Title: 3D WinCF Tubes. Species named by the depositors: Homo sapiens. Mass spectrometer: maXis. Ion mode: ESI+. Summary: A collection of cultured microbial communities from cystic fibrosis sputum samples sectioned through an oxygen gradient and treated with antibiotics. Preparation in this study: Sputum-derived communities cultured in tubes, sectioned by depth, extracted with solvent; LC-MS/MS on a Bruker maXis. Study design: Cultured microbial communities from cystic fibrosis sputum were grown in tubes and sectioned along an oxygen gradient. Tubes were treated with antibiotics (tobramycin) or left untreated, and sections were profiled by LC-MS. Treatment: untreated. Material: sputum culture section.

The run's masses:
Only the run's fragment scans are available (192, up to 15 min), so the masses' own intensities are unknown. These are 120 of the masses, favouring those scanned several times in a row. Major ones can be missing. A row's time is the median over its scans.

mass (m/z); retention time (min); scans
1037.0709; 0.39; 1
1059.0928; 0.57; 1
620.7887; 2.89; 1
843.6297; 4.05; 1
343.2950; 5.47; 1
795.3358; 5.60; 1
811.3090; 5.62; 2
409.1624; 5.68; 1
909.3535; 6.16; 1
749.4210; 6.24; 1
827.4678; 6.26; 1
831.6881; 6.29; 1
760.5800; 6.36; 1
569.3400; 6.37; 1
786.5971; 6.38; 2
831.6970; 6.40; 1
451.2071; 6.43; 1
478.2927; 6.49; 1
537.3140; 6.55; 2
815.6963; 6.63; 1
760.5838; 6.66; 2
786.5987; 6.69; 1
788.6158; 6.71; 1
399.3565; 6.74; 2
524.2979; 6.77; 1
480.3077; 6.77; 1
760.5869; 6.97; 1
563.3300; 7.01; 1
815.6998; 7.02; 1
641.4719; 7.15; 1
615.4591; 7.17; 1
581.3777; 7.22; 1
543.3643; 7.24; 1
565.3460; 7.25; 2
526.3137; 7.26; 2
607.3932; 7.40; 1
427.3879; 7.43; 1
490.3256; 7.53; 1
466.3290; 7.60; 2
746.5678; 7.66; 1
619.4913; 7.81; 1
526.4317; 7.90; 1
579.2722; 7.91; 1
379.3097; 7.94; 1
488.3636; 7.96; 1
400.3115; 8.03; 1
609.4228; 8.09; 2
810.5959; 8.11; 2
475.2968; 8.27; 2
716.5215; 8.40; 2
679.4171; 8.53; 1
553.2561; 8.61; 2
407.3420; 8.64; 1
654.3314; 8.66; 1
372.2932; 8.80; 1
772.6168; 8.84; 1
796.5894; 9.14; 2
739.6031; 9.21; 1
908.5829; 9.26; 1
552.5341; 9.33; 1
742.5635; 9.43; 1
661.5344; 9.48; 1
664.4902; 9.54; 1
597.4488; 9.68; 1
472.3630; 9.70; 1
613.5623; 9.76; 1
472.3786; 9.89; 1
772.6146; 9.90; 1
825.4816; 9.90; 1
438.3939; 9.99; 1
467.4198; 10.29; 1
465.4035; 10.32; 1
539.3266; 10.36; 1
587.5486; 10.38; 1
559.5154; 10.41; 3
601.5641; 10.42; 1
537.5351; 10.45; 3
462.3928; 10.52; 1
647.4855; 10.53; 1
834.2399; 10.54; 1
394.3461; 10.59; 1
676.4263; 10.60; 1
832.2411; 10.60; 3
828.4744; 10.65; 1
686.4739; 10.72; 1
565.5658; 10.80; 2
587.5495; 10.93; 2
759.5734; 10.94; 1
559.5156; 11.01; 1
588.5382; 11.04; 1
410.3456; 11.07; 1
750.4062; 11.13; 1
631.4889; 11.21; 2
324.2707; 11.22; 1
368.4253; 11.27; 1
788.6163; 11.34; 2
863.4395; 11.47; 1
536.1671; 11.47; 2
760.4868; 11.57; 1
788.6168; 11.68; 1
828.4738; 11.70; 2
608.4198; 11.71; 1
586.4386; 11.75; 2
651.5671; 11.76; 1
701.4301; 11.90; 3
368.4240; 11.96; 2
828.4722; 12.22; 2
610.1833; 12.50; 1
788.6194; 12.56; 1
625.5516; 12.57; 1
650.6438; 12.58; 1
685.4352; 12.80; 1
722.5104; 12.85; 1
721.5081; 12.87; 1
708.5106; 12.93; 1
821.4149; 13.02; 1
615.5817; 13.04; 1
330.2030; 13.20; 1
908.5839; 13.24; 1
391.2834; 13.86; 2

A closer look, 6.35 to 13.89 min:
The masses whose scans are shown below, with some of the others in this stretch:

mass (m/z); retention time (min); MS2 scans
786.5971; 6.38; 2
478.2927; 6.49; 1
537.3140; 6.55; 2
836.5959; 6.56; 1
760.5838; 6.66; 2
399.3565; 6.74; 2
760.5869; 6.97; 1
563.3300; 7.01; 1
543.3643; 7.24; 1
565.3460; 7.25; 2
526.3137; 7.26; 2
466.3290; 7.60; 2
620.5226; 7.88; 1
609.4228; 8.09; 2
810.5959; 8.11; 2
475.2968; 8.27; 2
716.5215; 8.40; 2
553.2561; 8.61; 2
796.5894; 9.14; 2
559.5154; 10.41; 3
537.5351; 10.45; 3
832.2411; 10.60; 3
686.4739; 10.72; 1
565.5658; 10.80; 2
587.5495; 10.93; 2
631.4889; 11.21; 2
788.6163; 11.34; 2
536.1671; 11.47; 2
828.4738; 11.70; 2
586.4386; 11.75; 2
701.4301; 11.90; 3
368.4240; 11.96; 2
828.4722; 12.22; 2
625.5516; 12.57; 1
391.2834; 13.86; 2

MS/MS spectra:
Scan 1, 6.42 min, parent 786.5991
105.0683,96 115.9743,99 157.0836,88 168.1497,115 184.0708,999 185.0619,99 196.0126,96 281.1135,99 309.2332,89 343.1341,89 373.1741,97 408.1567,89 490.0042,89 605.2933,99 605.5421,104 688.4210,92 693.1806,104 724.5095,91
Lipid: PC 36:2 (C44H84NO8P, [M+H]+).
Peak assignments: 105.0683 C8H9+; 281.1135 C11H22O6P+; 373.1741 C18H30O6P+

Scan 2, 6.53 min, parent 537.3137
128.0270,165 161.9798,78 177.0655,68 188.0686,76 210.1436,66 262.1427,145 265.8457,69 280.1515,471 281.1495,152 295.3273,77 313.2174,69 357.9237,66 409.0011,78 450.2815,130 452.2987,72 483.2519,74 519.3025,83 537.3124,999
Ion formula C26H46N2NaO8+; adduct and structure open. A better scan would help confirm this.
Peak assignments: 519.3025 C26H44N2NaO7+ (loss of H2O); 537.3124 precursor

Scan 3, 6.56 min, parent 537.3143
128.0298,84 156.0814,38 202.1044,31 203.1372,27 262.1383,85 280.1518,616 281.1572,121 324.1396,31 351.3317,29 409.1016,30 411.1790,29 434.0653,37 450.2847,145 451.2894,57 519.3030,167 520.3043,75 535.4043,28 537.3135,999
Ion formula C26H46N2NaO8+; adduct and structure open.
Peak assignments: 156.0814 C11H10N+; 202.1044 C7H17NNaO4+; 203.1372 C9H19N2O3+; 262.1383 C13H21NNaO3+; 324.1396 C14H23NNaO6+; 519.3030 C26H44N2NaO7+ (loss of H2O); 537.3135 precursor

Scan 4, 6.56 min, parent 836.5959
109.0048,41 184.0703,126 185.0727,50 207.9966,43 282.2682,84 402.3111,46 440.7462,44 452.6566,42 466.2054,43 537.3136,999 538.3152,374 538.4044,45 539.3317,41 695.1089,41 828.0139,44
Ion formula probably C40H86NO16+. The call may need more than this one scan.

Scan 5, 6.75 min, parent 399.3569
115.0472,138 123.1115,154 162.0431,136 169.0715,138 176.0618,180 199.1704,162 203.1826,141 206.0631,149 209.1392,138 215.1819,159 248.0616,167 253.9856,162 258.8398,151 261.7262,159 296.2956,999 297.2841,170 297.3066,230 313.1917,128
Ion formula probably C23H47N2O3+. Much of the strong signal is not assigned to this ion.

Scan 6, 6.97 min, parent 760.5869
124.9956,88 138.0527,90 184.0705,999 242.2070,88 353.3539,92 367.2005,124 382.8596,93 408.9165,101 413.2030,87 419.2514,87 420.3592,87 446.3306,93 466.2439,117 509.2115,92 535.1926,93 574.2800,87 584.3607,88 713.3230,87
PC 34:1, C42H82NO8P, [M+H]+; phosphatidylcholine by its class-specific fragments.
Peak assignments: 367.2005 C20H32O4P+; 419.2514 C21H40O6P+; 420.3592 C23H51NO3P+

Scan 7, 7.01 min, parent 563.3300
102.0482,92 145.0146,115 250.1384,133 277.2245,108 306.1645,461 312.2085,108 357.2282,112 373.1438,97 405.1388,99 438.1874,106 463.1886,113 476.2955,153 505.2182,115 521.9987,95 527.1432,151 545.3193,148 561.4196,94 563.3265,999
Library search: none. No formula scored well. Mass differences fit H2O to 545.3193.

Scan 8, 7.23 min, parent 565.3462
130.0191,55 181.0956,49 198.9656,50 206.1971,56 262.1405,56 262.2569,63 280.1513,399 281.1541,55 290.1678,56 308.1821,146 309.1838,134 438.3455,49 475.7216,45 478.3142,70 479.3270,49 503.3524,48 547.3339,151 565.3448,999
Likely formula C28H50N2O8 ([M+Na]+, ion C28H50N2NaO8+). Another ion of the same compound would help confirm this.
Peak assignments: 547.3339 C28H48N2NaO7+ (loss of H2O); 565.3448 precursor

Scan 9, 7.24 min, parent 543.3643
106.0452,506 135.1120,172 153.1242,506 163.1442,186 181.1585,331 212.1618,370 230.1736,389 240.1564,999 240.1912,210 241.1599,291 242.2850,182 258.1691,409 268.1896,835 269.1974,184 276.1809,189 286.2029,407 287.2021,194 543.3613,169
Appears at about the same time as scan 8, and the two masses fit one molecule, C28H50N2O8, as [M+Na]+ there and [M+H]+ here. That would make the ion C28H51N2O8+.
Candidates for C28H50N2O8 [M+H]+, with the chance of each: 0.47 Serratamolide C, CCCCCCCCCC1CC(=O)NC(CO)C(=O)OC(CCCCCCC)CC(=O)NC(CO)C(=O)O1; 0.53 something else
Peak assignments: 135.1120 C5H15N2O2+; 163.1442 C7H19N2O2+; 181.1585 C12H21O+; 230.1736 C12H24NO3+; 242.2850 C16H36N+; 258.1691 C13H24NO4+; 268.1896 C15H26NO3+; 276.1809 C13H26NO5+; 287.2021 C19H27O2+; 543.3613 precursor

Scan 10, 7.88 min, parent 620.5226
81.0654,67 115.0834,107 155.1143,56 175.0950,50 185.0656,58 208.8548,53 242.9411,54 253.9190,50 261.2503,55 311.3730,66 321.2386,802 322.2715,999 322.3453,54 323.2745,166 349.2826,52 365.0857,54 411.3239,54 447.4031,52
Ion formula probably C38H70NO5+.
Peak assignments: 175.0950 C8H15O4+; 321.2386 C20H33O3+; 322.2715 C20H36NO2+; 322.3453 C22H44N+; 447.4031 C26H55O5+

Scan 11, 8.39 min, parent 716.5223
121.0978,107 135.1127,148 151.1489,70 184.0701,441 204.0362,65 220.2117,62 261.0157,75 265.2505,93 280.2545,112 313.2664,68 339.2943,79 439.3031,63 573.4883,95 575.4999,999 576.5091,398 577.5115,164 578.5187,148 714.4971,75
Ion formula C39H75NO8P+; adduct and structure open.
Peak assignments: 151.1489 C11H19+; 265.2505 C18H33O+; 573.4883 C37H65O4+; 575.4999 C37H67O4+; 576.5091 C33H71NO4P+

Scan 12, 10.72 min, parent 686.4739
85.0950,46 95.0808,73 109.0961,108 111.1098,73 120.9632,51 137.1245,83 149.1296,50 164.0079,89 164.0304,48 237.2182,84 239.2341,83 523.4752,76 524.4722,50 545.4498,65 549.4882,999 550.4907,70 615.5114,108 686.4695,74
Ion formula probably C37H69NO8P+.
Peak assignments: 239.2341 C16H31O+; 549.4882 C35H65O4+; 686.4695 precursor

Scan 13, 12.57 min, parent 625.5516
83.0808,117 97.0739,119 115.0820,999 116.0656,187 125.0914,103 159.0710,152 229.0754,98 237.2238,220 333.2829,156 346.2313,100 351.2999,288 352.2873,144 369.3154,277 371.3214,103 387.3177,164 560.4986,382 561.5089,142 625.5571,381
Ion formula probably C37H73N2O5+. Much of the strong signal is not assigned to this ion.

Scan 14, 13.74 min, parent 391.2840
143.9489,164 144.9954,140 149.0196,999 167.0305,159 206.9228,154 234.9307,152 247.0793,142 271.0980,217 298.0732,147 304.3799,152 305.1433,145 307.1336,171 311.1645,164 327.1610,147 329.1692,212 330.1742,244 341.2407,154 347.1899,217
Ion formula probably C24H39O4+. Much of the strong signal is not assigned to this ion.

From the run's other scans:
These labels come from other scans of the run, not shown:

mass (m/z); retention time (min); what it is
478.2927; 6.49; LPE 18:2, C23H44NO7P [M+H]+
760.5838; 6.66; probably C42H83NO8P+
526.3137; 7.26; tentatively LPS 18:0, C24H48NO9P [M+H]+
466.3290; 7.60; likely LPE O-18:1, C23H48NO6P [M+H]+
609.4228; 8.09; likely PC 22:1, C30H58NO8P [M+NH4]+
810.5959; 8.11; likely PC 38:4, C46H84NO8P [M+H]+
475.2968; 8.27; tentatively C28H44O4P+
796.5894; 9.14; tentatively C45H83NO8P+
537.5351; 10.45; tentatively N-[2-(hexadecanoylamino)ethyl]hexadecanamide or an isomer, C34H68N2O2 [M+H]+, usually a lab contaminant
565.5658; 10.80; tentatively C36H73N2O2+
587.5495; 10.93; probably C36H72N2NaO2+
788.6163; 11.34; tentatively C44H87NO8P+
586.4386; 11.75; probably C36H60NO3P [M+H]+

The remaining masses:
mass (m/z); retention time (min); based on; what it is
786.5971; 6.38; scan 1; PC 36:2, C44H84NO8P [M+H]+
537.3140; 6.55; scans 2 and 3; probably C26H46N2NaO8+
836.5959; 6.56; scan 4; tentatively C40H86NO16+
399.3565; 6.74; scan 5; tentatively C23H47N2O3+ (the spectrum may be mixed)
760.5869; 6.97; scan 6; PC 34:1, C42H82NO8P [M+H]+
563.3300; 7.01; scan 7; unknown
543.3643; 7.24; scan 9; probably C28H50N2O8 [M+H]+
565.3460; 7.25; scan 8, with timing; probably [M+Na]+ of the molecule that gives 543.3643 (C28H50N2O8)
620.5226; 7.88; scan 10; tentatively C38H70NO5+
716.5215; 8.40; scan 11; C39H75NO8P+
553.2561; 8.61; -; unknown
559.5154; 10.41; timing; probably [M+Na]+ of the molecule that gives 537.5351 (tentatively N-[2-(hexadecanoylamino)ethyl]hexadecanamide or an isomer), usually a lab contaminant
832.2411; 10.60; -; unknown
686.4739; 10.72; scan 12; tentatively C37H69NO8P+
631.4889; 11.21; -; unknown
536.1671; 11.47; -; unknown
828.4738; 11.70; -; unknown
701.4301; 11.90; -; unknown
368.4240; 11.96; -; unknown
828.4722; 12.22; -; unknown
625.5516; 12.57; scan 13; tentatively C37H73N2O5+ (the spectrum may be mixed)
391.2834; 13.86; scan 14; tentatively C24H39O4+ (the spectrum may be mixed)

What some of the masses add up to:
- At 7.24 min, 2 masses probably come from one molecule, C28H50N2O8: 543.3643 [M+H]+ and 565.3460 [M+Na]+.
- At 10.45 min, 2 masses probably come from one molecule, tentatively N-[2-(hexadecanoylamino)ethyl]hexadecanamide or an isomer (C34H68N2O2), usually a lab contaminant: 537.5351 [M+H]+ and 559.5154 [M+Na]+.